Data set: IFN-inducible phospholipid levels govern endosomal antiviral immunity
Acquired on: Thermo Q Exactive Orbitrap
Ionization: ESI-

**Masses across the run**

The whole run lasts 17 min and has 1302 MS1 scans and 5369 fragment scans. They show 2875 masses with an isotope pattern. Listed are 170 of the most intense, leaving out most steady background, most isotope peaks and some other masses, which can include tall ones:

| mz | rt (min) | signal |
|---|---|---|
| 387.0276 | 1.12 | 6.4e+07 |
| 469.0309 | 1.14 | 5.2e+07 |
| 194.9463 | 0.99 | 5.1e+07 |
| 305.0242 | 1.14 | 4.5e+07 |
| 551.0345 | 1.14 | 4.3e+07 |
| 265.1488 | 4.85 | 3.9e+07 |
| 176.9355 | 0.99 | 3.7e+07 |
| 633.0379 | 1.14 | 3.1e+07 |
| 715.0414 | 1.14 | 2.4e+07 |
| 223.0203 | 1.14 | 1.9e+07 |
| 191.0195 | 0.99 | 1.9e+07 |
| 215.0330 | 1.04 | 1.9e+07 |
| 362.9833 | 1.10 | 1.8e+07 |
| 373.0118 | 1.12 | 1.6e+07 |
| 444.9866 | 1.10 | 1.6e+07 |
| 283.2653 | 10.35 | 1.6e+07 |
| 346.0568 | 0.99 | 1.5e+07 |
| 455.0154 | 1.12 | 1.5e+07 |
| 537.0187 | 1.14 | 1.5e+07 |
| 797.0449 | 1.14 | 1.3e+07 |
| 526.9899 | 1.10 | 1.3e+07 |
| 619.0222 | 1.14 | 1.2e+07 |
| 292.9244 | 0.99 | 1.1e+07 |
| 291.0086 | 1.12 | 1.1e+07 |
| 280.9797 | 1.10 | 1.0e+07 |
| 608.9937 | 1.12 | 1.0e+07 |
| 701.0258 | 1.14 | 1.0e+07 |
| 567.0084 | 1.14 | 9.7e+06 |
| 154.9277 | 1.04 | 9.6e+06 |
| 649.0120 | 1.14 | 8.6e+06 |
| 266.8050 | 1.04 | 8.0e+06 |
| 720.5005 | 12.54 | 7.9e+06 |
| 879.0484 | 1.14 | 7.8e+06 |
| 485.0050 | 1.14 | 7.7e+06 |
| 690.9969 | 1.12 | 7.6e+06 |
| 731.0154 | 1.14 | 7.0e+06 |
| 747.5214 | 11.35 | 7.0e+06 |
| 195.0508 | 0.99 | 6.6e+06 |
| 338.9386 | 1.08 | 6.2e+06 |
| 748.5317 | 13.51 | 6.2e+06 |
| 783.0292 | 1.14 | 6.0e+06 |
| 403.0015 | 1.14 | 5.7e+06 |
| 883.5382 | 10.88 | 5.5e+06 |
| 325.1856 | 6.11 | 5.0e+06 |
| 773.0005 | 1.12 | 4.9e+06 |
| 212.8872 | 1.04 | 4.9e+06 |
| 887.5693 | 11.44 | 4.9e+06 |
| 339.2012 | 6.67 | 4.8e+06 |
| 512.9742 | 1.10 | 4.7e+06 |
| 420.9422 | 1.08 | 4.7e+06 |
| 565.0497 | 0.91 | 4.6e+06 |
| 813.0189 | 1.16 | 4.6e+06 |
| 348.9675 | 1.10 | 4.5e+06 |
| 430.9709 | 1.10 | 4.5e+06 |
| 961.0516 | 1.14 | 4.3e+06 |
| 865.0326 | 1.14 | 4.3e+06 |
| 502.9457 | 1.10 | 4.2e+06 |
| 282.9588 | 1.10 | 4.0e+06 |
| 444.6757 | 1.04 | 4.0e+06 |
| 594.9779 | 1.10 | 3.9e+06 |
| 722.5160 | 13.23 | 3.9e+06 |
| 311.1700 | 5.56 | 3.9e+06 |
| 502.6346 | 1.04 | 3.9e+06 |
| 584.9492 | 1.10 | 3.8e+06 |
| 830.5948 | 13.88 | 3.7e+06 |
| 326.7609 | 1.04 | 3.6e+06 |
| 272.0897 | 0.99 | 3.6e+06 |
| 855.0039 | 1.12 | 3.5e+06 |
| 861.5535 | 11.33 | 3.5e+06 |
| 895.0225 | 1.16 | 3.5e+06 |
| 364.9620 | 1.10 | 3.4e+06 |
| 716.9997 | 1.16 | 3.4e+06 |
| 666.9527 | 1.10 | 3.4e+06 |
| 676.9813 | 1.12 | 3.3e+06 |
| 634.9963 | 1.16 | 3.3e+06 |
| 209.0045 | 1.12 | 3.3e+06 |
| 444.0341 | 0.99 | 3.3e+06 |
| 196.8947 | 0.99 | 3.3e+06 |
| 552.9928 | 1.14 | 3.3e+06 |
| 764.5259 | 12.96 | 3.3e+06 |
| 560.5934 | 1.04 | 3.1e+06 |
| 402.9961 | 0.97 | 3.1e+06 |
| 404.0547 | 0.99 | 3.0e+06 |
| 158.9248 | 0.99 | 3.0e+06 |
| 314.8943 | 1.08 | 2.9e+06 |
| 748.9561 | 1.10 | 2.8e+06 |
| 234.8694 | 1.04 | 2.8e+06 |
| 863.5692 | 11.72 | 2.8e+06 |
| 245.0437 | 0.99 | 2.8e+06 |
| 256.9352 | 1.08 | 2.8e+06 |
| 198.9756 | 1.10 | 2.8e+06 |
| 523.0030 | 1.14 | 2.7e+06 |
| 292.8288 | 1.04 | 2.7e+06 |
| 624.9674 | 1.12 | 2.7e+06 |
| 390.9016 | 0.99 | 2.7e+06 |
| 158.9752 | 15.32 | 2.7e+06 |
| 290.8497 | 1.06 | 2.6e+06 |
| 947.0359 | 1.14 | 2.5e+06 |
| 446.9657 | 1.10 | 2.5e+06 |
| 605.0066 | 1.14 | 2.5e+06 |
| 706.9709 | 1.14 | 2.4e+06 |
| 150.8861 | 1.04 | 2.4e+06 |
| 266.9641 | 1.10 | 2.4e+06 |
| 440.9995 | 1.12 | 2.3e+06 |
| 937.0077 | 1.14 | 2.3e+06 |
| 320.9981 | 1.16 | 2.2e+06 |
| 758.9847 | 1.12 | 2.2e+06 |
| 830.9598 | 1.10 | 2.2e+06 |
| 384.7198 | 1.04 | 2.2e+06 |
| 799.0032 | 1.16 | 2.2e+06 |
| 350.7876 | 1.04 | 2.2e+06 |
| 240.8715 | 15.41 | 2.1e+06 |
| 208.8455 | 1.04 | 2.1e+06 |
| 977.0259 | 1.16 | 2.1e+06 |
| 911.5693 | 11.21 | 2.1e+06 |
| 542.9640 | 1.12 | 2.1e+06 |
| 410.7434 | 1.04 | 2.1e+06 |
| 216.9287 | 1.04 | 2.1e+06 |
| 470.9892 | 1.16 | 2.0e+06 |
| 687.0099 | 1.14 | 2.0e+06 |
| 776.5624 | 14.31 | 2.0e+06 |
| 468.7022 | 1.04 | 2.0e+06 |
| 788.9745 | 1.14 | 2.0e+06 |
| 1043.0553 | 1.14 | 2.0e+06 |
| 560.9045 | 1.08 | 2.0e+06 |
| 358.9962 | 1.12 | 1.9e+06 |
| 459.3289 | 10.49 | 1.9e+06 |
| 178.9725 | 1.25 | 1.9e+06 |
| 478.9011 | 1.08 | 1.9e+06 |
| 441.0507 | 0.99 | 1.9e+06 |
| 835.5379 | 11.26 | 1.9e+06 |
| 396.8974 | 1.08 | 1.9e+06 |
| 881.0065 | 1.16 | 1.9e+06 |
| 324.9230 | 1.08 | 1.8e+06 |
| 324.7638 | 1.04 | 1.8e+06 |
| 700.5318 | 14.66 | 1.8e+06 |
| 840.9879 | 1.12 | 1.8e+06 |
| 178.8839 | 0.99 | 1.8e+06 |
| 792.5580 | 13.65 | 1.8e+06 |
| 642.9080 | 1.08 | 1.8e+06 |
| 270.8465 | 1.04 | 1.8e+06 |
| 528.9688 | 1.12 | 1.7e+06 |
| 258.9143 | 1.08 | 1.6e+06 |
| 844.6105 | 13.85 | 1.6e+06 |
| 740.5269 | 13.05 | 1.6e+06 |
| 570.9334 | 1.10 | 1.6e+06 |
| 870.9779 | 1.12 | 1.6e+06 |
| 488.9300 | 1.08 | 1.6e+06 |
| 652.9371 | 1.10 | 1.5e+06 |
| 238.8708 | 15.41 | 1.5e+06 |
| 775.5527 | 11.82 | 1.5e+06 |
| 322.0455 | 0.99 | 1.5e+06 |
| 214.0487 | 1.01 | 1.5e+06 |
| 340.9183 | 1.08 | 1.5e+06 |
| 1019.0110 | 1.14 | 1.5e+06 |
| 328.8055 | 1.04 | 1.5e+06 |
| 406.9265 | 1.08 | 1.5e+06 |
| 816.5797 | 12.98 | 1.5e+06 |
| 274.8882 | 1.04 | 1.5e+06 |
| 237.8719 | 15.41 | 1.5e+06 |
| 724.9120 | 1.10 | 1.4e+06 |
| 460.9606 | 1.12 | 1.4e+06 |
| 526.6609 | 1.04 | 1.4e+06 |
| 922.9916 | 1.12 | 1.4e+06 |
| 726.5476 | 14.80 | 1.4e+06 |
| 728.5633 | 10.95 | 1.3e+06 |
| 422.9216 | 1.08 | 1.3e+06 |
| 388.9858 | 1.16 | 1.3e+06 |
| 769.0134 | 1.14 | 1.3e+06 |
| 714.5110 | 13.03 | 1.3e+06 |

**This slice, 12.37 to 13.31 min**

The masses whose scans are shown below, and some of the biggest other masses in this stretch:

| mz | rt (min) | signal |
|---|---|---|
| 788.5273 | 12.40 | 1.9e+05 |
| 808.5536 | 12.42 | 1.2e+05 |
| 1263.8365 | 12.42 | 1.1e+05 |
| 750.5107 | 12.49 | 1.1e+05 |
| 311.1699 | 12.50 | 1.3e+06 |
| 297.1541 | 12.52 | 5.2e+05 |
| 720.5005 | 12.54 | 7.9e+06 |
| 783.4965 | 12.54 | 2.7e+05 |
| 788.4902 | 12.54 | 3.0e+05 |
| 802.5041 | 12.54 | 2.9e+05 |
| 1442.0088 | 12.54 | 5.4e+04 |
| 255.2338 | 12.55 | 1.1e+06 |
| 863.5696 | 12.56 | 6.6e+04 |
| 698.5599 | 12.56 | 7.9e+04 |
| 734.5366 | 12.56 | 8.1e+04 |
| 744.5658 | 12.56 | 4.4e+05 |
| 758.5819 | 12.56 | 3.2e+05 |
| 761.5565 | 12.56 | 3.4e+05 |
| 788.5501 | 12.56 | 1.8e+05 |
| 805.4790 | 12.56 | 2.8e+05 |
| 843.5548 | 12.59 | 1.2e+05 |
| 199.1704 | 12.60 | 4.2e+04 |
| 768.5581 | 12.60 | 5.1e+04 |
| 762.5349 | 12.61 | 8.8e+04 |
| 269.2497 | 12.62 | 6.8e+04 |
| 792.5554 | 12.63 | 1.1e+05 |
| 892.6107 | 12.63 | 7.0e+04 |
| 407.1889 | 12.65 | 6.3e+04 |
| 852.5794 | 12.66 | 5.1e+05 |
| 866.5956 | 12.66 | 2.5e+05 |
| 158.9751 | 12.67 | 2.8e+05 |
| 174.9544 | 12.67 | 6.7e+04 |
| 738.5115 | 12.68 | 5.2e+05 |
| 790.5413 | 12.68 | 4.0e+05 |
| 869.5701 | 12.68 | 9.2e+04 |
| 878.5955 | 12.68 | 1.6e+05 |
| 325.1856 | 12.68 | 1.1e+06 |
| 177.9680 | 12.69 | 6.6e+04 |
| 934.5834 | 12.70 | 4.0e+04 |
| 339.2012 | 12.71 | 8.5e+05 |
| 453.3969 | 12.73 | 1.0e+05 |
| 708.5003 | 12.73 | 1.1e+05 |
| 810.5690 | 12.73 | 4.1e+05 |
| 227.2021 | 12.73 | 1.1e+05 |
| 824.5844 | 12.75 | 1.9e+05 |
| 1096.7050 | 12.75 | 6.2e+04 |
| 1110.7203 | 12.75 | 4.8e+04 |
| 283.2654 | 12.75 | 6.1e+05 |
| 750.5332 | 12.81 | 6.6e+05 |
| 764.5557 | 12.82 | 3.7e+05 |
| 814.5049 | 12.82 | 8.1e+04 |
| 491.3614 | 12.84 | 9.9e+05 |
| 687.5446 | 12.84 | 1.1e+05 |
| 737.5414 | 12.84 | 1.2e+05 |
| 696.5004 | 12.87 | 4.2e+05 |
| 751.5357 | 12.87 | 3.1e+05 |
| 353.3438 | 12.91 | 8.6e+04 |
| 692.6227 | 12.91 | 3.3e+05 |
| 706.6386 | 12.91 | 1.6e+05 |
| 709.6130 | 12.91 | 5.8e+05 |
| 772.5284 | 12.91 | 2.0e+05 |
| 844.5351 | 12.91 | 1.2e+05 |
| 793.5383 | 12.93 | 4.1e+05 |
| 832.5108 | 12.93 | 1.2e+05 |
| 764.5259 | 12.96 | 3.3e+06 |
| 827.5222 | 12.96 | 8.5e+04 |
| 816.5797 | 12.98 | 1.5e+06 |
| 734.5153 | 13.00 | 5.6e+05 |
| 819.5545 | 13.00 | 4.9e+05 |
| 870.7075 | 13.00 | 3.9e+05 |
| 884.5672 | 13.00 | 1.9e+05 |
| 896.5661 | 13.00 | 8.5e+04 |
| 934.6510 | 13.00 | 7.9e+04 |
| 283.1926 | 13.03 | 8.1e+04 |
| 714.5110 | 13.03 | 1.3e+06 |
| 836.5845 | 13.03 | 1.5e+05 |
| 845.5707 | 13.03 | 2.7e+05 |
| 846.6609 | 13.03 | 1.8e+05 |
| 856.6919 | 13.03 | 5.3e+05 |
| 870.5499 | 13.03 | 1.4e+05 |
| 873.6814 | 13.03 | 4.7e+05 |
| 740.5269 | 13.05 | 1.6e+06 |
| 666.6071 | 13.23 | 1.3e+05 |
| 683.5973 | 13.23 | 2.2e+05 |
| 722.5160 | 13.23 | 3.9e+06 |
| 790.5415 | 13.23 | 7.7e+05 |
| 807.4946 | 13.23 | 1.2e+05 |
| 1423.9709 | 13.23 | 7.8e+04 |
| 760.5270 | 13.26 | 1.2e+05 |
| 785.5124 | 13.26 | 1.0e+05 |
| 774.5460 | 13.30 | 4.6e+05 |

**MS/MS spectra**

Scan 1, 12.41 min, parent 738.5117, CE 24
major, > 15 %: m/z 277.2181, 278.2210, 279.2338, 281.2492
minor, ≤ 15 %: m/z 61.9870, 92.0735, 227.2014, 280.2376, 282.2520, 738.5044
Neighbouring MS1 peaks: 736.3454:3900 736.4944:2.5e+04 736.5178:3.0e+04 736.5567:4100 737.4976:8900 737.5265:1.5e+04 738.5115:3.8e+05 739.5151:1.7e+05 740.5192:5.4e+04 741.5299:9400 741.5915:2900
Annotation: Likely formula C41H74NO8P ([M-H]-, ion C41H73NO8P-). Likely class: Glycerophospholipids.
Peaks: m/z 738.5044 precursor; m/z 281.2492 C18H33O2-; m/z 279.2338 C18H31O2-; m/z 277.2181 C18H29O2-; m/z 227.2014 C14H27O2-

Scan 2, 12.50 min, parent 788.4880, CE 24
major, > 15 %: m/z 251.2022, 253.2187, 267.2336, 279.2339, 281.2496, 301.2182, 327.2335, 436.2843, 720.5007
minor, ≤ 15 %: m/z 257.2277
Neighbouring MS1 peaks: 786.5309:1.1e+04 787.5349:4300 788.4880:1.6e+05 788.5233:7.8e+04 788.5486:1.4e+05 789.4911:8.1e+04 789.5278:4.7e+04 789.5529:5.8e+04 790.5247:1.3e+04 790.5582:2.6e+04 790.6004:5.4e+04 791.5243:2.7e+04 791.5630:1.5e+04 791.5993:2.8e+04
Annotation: Lipid PE O-36:6 (C41H72NO7P, [M-H+HCOONa]-); chains and positions are not fixed. This ion alone may not settle the call.
Peaks: m/z 720.5007 C41H71NO7P- (loss of CHNaO2); m/z 327.2335 C22H31O2-; m/z 301.2182 C20H29O2-; m/z 281.2496 C18H33O2-; m/z 279.2339 C18H31O2-; m/z 267.2336 C17H31O2-; m/z 257.2277 C19H29-; m/z 253.2187 C16H29O2-; m/z 251.2022 C16H27O2-

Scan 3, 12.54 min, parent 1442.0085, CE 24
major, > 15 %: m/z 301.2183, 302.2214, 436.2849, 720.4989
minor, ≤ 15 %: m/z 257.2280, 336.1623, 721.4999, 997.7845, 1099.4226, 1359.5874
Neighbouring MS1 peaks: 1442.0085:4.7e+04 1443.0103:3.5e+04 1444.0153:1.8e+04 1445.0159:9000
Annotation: Appears at about the same time as scan 2, and the two masses fit one molecule, C41H72NO7P, as [M-H+HCOONa]- there and [2M-H]- here. The ion is then C82H143N2O14P2-.
Peaks: m/z 436.2849 C21H43NO6P-; m/z 336.1623 C21H22NO3-; m/z 257.2280 C19H29-

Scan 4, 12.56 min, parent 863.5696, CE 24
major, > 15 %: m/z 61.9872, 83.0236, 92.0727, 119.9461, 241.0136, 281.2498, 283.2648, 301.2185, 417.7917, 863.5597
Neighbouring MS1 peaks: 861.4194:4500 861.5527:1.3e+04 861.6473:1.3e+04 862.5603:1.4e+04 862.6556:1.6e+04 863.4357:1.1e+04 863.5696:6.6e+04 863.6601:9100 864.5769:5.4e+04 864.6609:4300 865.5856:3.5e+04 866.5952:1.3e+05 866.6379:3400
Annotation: The fragments point to phosphatidylinositol: PI 18:0_18:1, C45H85O13P, [M-H]-.
Peaks: m/z 863.5597 precursor; m/z 301.2185 C20H29O2-; m/z 283.2648 C18H35O2-; m/z 281.2498 C18H33O2-

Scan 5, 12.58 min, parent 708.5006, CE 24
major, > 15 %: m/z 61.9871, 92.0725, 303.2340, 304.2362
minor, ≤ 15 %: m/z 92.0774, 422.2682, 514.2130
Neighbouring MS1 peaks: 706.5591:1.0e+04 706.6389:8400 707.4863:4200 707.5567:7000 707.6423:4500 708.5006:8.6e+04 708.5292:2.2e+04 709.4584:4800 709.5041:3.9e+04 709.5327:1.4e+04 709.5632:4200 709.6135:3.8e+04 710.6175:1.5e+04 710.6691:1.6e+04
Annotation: Composition C40H71NO7P-; not identified further.

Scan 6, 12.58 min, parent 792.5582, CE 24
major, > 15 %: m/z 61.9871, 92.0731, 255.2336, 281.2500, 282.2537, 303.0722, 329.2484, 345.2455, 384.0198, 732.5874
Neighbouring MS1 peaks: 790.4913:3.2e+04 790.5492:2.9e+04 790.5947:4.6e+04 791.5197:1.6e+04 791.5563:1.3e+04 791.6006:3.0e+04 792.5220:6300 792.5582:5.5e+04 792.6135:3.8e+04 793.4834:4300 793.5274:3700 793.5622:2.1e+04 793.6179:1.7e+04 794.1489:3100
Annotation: Ion formula probably C45H79NO8P-.
Peaks: m/z 329.2484 C22H33O2-; m/z 281.2500 C18H33O2-; m/z 255.2336 C16H31O2-

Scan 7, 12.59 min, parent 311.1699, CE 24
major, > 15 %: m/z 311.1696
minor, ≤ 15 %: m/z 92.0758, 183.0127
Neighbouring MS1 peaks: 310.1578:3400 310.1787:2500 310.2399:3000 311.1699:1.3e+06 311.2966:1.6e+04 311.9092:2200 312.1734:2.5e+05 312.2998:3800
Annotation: Likely formula C17H28O3S ([M-H]-, ion C17H27O3S-). This scan alone may not settle the call.
Peaks: m/z 311.1696 precursor; m/z 183.0127 C8H7O3S-

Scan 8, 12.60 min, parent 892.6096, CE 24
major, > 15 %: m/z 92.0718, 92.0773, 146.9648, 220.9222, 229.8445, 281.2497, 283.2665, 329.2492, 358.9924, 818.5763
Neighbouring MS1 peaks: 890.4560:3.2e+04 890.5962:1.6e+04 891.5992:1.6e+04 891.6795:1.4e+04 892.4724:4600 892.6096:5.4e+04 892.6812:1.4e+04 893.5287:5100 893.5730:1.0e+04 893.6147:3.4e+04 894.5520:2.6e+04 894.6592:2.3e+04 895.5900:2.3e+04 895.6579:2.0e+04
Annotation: The fragments point to phosphatidylcholine: PC 18:1_22:5, C48H84NO8P, [M+CH3COO]-.
Peaks: m/z 329.2492 C22H33O2-; m/z 281.2497 C18H33O2-; m/z 92.0718 C3H10NO2-

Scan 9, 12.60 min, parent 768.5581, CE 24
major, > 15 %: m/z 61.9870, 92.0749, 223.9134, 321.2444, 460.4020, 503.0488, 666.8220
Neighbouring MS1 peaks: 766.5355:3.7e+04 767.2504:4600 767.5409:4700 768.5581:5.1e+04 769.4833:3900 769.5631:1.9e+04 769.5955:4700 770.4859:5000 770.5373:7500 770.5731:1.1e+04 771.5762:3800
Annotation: Ion formula probably C43H79NO8P-. This ion alone may not settle the call.

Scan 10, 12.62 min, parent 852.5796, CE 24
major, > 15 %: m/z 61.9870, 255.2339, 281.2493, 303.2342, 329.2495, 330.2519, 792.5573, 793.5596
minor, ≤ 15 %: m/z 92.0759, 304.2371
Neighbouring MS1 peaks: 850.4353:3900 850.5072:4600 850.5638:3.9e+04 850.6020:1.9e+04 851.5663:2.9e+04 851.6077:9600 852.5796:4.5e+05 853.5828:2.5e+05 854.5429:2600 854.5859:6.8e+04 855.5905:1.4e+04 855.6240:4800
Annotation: phosphatidylcholine; PC 38:5; C46H82NO8P; [M+HCOO]-.
Peaks: m/z 792.5573 C45H79NO8P- (loss of C2H4O2); m/z 329.2495 C22H33O2-; m/z 303.2342 C20H31O2-; m/z 281.2493 C18H33O2-; m/z 255.2339 C16H31O2-

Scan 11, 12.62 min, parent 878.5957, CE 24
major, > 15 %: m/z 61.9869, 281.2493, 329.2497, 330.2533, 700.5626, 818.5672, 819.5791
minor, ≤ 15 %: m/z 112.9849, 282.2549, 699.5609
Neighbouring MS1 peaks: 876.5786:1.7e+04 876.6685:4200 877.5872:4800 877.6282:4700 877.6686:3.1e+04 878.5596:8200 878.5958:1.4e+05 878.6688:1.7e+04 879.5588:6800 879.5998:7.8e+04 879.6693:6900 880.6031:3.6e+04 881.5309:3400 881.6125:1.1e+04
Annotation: Elutes with scan 8, and the two masses fit one molecule, C48H84NO8P, as [M+CH3COO]- there and [M+HCOO]- here. So this ion is probably C49H85NO10P-.
Peaks: m/z 819.5791 C47H82NO8P-•; m/z 699.5609 C47H73NO3-•; m/z 329.2497 C22H33O2-; m/z 281.2493 C18H33O2-

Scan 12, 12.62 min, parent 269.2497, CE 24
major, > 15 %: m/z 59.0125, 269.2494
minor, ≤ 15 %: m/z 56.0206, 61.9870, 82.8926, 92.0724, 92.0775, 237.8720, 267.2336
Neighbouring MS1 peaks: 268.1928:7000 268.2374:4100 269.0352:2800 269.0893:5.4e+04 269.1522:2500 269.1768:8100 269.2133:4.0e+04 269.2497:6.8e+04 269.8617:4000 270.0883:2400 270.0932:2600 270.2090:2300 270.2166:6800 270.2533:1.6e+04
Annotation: Likely formula C17H34O2 ([M-H]-, ion C17H33O2-). The spectrum may be mixed.

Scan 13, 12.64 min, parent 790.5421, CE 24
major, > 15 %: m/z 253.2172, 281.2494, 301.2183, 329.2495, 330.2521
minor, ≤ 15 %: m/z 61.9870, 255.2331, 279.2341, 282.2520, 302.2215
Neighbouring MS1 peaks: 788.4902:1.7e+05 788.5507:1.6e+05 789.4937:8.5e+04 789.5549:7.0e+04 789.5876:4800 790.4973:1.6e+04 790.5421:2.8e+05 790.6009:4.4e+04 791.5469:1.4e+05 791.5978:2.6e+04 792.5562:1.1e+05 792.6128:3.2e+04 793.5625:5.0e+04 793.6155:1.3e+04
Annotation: Lipid: PE 18:1_22:5 (C45H78NO8P, [M-H]-).
Peaks: m/z 329.2495 C22H33O2-; m/z 301.2183 C20H29O2-; m/z 281.2494 C18H33O2-; m/z 279.2341 C18H31O2-; m/z 255.2331 C16H31O2-; m/z 253.2172 C16H29O2-

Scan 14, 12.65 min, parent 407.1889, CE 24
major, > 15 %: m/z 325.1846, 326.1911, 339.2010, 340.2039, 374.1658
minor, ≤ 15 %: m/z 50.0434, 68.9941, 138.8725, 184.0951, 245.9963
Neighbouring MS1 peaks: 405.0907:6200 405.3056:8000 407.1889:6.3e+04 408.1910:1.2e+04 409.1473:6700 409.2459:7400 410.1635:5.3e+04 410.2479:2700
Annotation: Ion formula probably C20H32NaO5S-. This ion alone may not settle the call.
Peaks: m/z 339.2010 C19H31O3S- (loss of CHNaO2); m/z 325.1846 C18H29O3S- (loss of C2H3NaO2)

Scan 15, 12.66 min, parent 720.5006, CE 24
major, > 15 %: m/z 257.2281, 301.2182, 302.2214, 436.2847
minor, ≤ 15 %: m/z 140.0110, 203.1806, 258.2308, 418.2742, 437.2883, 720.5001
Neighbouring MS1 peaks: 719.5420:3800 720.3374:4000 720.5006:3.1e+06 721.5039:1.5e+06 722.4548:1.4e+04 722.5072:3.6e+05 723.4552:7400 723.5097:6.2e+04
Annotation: Comes out with scan 2, and together they fit one molecule, C41H72NO7P, as [M-H+HCOONa]- there and [M-H]- here. The ion is then C41H71NO7P-.
Peaks: m/z 720.5001 precursor; m/z 436.2847 C21H43NO6P-; m/z 418.2742 C21H41NO5P-; m/z 301.2182 C20H29O2-; m/z 257.2281 C19H29-

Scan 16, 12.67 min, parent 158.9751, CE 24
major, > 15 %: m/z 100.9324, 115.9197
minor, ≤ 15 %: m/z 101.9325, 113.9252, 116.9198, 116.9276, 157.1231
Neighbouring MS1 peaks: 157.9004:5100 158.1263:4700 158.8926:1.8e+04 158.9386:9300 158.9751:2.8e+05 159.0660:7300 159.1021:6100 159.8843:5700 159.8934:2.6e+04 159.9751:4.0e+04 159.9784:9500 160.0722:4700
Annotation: Reads as inorganic or metal-containing ion.

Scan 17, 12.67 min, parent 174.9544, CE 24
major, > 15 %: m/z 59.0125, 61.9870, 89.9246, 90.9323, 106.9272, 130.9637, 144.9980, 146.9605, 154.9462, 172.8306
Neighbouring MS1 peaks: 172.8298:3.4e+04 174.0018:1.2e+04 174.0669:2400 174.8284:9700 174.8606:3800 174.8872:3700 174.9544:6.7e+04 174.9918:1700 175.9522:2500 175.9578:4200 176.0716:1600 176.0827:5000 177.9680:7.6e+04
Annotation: Reads as inorganic or metal-containing ion.

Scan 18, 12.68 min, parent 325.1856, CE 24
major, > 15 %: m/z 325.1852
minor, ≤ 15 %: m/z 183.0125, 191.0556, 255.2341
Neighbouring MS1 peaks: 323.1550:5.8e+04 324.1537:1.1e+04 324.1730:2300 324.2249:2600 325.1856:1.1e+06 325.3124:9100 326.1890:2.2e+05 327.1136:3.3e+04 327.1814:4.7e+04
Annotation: Ion formula probably C18H29O3S-.

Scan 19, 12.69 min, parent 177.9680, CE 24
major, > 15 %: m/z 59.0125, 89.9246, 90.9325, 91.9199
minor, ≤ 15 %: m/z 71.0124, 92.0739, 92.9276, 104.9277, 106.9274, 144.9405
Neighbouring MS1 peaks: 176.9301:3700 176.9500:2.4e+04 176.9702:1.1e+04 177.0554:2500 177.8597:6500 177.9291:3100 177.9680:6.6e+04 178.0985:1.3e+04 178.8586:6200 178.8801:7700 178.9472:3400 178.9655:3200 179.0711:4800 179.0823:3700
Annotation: Reads as inorganic or metal-containing ion.

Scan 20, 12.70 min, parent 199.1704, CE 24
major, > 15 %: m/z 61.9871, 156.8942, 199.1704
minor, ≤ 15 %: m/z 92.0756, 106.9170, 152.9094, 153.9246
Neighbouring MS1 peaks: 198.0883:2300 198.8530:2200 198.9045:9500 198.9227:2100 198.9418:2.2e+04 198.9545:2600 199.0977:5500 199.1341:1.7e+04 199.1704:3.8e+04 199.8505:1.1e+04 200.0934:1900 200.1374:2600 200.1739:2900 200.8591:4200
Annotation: Reads as inorganic or metal-containing ion. The spectrum may be mixed.

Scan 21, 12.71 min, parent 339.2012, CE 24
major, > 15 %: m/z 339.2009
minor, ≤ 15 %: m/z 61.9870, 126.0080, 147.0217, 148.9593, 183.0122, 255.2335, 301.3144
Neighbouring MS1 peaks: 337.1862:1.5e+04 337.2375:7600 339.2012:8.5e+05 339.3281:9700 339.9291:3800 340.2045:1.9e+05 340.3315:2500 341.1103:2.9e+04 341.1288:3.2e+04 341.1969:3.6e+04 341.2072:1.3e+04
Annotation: Ion formula probably C19H31O3S-. This scan alone may not settle the call.

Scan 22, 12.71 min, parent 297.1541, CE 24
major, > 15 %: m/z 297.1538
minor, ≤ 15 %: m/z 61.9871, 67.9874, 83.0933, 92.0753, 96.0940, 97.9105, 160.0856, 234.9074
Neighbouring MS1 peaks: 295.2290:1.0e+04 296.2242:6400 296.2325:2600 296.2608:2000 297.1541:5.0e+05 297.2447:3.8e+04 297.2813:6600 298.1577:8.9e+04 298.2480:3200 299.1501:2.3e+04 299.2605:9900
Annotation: Composition C16H25O3S-; not identified further. This scan alone may not settle the call.

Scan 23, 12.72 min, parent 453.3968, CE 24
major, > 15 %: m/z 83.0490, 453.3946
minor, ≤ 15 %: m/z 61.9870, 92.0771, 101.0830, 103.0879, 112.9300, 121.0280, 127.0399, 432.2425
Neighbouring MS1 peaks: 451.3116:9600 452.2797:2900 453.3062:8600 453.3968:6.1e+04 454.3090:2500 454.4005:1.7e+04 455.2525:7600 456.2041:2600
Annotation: Unassigned.

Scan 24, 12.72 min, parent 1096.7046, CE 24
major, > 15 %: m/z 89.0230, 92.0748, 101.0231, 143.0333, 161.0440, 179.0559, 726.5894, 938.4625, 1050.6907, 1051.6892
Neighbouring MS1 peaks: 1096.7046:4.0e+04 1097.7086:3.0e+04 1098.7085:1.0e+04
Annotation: Ion formula probably C55H102NO20-.

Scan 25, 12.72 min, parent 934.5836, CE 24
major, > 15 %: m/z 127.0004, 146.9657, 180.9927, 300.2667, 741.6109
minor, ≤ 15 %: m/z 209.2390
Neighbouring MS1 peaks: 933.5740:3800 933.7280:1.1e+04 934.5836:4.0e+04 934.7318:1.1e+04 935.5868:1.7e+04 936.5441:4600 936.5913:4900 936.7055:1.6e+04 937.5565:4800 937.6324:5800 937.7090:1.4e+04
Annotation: Ion formula probably C49H86NNaO12P-. This ion alone may not settle the call.

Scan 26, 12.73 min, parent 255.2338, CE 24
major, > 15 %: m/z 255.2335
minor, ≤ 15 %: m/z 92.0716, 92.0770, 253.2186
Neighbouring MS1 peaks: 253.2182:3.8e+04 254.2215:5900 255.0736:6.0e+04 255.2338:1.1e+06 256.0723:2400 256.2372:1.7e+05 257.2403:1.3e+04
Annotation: Ion formula probably C16H31O2-. Possibly formed in the source.

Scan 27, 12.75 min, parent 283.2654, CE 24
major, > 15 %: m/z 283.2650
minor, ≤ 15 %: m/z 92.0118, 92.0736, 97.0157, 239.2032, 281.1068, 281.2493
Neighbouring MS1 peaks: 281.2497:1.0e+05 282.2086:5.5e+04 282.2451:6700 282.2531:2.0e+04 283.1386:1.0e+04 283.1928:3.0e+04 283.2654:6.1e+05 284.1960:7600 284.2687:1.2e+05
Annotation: Composition C18H35O2-; not identified further. Possibly formed in the source.

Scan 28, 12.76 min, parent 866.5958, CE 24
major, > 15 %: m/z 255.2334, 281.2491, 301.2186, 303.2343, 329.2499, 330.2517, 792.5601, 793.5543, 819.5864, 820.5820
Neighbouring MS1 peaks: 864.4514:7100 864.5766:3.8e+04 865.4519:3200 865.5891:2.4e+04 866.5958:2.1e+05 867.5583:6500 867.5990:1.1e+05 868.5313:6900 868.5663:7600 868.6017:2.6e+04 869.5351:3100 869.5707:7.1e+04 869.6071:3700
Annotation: Level 3: PC 38:5 | C46H82NO8P | [M+CH3COO]-.
Peaks: m/z 329.2499 C22H33O2-; m/z 303.2343 C20H31O2-; m/z 301.2186 C20H29O2-; m/z 281.2491 C18H33O2-; m/z 255.2334 C16H31O2-

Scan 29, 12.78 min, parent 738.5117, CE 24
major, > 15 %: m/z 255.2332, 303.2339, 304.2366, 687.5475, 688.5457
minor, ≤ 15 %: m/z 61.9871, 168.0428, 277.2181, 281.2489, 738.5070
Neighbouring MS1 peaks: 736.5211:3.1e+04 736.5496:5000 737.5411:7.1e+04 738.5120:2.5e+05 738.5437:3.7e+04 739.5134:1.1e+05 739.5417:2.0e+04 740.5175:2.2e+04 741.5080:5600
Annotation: Composition C41H73NO8P-; not identified further.
Peaks: m/z 738.5070 precursor; m/z 303.2339 C20H31O2-; m/z 281.2489 C18H33O2-; m/z 277.2181 C18H29O2-; m/z 255.2332 C16H31O2-; m/z 168.0428 C4H11NO4P-

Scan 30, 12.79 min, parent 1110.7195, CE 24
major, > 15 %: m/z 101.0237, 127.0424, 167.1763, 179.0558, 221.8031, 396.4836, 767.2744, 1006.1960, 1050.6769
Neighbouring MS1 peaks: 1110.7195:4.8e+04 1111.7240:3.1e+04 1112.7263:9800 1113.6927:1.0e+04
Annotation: Ion formula probably C56H104NO20-. Much of the strong signal is not assigned to this ion.

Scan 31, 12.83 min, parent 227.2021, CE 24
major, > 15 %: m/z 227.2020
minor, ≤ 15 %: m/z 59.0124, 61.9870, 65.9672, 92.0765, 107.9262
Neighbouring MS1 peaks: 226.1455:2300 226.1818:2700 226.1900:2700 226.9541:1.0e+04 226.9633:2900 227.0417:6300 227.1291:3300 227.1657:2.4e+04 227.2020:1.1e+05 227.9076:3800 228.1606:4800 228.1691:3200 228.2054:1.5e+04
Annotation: Composition C14H27O2-; not identified further. Possibly formed in the source.

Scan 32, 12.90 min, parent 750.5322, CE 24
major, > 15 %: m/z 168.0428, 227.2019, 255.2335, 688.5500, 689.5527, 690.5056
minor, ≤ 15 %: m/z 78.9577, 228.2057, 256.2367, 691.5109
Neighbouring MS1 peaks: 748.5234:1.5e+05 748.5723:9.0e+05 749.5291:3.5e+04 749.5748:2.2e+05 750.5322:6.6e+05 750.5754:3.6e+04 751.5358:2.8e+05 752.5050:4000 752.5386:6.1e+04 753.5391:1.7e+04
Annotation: PC 14:0_16:0, C38H76NO8P, [M+HCOO]-; phosphatidylcholine by its class-specific fragments.
Peaks: m/z 255.2335 C16H31O2-; m/z 227.2019 C14H27O2-; m/z 168.0428 C4H11NO4P-

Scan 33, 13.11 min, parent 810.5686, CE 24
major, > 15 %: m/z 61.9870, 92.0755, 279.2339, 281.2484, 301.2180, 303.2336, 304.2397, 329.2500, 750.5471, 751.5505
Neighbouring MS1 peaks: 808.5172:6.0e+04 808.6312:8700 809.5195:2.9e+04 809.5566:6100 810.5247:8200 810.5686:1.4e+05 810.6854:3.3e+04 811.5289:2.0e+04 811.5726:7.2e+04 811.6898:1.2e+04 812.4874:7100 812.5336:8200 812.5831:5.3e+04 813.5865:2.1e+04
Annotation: Composition C45H81NO9P-; not identified further.
Peaks: m/z 750.5471 C43H77NO7P- (loss of C2H4O2); m/z 329.2500 C22H33O2-; m/z 303.2336 C20H31O2-; m/z 301.2180 C20H29O2-; m/z 281.2484 C18H33O2-; m/z 279.2339 C18H31O2-

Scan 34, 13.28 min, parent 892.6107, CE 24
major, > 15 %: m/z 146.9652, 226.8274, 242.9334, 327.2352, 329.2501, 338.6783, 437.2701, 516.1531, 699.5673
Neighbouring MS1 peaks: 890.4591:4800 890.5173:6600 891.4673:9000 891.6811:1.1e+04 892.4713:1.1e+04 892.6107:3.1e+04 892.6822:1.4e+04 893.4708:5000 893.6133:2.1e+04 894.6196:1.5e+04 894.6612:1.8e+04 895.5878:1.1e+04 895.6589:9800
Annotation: Ion formula probably C50H87NO10P-. This scan alone may not settle the call. Much of the strong signal is not assigned to this ion.

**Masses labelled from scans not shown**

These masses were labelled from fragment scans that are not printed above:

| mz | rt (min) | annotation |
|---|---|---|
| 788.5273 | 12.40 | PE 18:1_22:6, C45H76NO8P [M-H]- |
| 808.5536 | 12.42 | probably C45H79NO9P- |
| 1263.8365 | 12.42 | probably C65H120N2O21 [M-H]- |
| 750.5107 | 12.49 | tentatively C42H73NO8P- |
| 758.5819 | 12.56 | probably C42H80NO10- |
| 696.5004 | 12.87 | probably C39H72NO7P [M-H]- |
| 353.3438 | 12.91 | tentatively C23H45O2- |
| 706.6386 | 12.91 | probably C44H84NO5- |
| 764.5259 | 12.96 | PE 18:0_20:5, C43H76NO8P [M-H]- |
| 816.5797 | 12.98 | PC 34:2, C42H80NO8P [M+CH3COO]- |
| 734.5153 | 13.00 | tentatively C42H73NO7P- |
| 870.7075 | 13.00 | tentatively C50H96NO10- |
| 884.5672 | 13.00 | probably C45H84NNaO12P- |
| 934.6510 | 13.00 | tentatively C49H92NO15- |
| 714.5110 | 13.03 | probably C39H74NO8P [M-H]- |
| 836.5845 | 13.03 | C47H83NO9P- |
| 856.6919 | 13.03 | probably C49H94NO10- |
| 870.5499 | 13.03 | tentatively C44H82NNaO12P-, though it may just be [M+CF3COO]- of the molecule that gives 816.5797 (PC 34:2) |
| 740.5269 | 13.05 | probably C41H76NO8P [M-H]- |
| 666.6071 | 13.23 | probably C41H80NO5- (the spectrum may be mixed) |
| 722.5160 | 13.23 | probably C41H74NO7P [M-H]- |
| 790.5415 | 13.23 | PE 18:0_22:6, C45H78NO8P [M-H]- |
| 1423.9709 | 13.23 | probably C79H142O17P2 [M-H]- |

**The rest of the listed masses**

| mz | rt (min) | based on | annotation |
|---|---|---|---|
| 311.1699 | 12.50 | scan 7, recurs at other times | probably C17H28O3S [M-H]- (perhaps background, or a peak's tail) |
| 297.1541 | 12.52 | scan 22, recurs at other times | probably C16H25O3S- (perhaps background, or a peak's tail) |
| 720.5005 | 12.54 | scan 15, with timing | probably [M-H]- of the molecule that gives 788.4902 (likely PE O-36:6) |
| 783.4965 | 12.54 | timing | probably [M+NO3]- of the molecule that gives 788.4902 (likely PE O-36:6) |
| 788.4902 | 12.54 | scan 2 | likely PE O-36:6, C41H72NO7P [M-H+HCOONa]- |
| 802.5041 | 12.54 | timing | probably [M-H+CH3COONa]- of the molecule that gives 788.4902 (likely PE O-36:6) |
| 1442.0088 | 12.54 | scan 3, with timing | probably [2M-H]- of the molecule that gives 788.4902 (likely PE O-36:6) |
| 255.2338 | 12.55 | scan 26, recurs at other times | tentatively C16H31O2- (perhaps background, or a peak's tail) |
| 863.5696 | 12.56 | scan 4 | PI 18:0_18:1, C45H85O13P [M-H]- |
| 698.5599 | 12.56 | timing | probably [M-H]- of the molecule that gives 758.5819 (C40H77NO8) |
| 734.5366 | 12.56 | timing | probably [M+Cl]- of the molecule that gives 758.5819 (C40H77NO8) |
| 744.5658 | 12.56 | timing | probably [M+HCOO]- of the molecule that gives 758.5819 (C40H77NO8) |
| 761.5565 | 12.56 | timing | probably [M+NO3]- of the molecule that gives 758.5819 (C40H77NO8) |
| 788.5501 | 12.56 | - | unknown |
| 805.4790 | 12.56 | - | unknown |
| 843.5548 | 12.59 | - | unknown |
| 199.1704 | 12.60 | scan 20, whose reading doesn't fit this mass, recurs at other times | unknown (perhaps background, or a peak's tail) |
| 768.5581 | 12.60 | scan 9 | tentatively C43H79NO8P- |
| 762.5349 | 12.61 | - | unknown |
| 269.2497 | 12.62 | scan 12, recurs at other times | probably C17H34O2 [M-H]- (the spectrum may be mixed) (perhaps background, or a peak's tail) |
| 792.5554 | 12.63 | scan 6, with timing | C45H79NO8P-, probably an in-source fragment of the molecule that gives 852.5794 (PC 38:5) |
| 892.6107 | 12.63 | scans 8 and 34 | PC 18:1_22:5, C48H84NO8P [M+CH3COO]- |
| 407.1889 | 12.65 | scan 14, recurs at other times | tentatively C20H32NaO5S- (perhaps background, or a peak's tail) |
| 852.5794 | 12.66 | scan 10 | PC 38:5, C46H82NO8P [M+HCOO]- |
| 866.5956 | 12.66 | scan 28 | PC 38:5, C46H82NO8P [M+CH3COO]- |
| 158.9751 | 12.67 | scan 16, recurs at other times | probably an inorganic or metal-containing ion (perhaps background, or a peak's tail) |
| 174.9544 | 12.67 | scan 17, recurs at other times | probably an inorganic or metal-containing ion (perhaps background, or a peak's tail) |
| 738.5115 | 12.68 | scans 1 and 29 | probably C41H74NO8P [M-H]- |
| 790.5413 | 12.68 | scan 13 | PE 18:1_22:5, C45H78NO8P [M-H]- |
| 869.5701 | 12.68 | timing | probably [M+NO3]- of the molecule that gives 852.5794 (PC 38:5) |
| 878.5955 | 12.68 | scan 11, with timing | probably [M+HCOO]- of the molecule that gives 892.6107 (PC 18:1_22:5) |
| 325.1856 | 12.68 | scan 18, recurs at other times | tentatively C18H29O3S- (perhaps background, or a peak's tail) |
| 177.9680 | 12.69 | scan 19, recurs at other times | probably an inorganic or metal-containing ion (perhaps background, or a peak's tail) |
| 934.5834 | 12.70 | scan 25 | tentatively C49H86NNaO12P- |
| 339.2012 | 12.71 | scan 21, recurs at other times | tentatively C19H31O3S- (perhaps background, or a peak's tail) |
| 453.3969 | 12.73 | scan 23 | unknown |
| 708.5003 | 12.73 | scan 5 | probably C40H71NO7P- |
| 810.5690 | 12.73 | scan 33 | C45H81NO9P- |
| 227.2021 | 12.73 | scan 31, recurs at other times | probably C14H27O2- (perhaps background, or a peak's tail) |
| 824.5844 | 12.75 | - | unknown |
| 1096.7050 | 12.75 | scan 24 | tentatively C55H102NO20- |
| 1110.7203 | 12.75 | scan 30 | tentatively C56H104NO20- (the spectrum may be mixed) |
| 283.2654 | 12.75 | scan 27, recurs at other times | probably C18H35O2- (perhaps background, or a peak's tail) |
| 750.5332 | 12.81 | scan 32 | PC 14:0_16:0, C38H76NO8P [M+HCOO]- |
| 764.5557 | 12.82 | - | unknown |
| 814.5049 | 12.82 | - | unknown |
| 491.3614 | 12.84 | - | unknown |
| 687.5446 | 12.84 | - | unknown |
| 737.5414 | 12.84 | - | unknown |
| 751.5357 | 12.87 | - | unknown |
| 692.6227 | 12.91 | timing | probably [M+HCOO]- of the molecule that gives 706.6386 (C42H81NO3) |
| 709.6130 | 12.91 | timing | probably [M+NO3]- of the molecule that gives 706.6386 (C42H81NO3) |
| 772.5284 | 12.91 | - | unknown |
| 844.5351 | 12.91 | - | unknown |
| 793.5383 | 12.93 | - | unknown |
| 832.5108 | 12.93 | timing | probably [M-H+HCOONa]- of the molecule that gives 764.5259 (PE 18:0_20:5) |
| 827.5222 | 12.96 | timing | probably [M+NO3]- of the molecule that gives 764.5259 (PE 18:0_20:5) |
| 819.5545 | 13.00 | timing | probably [M+NO3]- of the molecule that gives 816.5797 (PC 34:2) |
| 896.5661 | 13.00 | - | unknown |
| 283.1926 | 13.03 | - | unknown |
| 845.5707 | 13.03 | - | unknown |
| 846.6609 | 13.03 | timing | probably [M+Cl]- of the molecule that gives 856.6919 (C48H93NO8) |
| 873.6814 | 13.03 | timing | probably [M+NO3]- of the molecule that gives 856.6919 (C48H93NO8) |
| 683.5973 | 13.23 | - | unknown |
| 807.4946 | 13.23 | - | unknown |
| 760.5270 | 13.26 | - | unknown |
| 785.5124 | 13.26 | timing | probably [M+NO3]- of the molecule that gives 722.5160 (C41H74NO7P) |
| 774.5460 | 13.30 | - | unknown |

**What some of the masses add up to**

- At 12.54 min, 5 masses probably come from one molecule, likely PE O-36:6 (C41H72NO7P): 788.4902 [M-H+HCOONa]-, 720.5005 [M-H]-, 783.4965 [M+NO3]-, 802.5041 [M-H+CH3COONa]- and 1442.0088 [2M-H]-.
- At 12.56 min, 5 masses probably come from one molecule, C40H77NO8: 758.5819 [M+CH3COO]-, 698.5599 [M-H]-, 744.5658 [M+HCOO]-, 734.5366 [M+Cl]- and 761.5565 [M+NO3]-.
- At 12.63 min, 2 masses probably come from one molecule, PC 18:1_22:5 (C48H84NO8P): 892.6107 [M+CH3COO]- and 878.5955 [M+HCOO]-.
- At 12.66 min, 3 masses probably come from one molecule, PC 38:5 (C46H82NO8P): 852.5794 [M+HCOO]-, 869.5701 [M+NO3]- and 792.5554 fragment.
- At 12.91 min, 3 masses probably come from one molecule, C42H81NO3: 706.6386 [M+CH3COO]-, 692.6227 [M+HCOO]- and 709.6130 [M+NO3]-.
- At 12.96 min, 3 masses probably come from one molecule, PE 18:0_20:5 (C43H76NO8P): 764.5259 [M-H]-, 827.5222 [M+NO3]- and 832.5108 [M-H+HCOONa]-.
- At 12.98 min, 2 masses probably come from one molecule, PC 34:2 (C42H80NO8P): 816.5797 [M+CH3COO]- and 819.5545 [M+NO3]-.
- At 13.03 min, 3 masses probably come from one molecule, C48H93NO8: 856.6919 [M+HCOO]-, 846.6609 [M+Cl]- and 873.6814 [M+NO3]-.
- At 13.23 min, 2 masses probably come from one molecule, C41H74NO7P: 722.5160 [M-H]- and 785.5124 [M+NO3]-.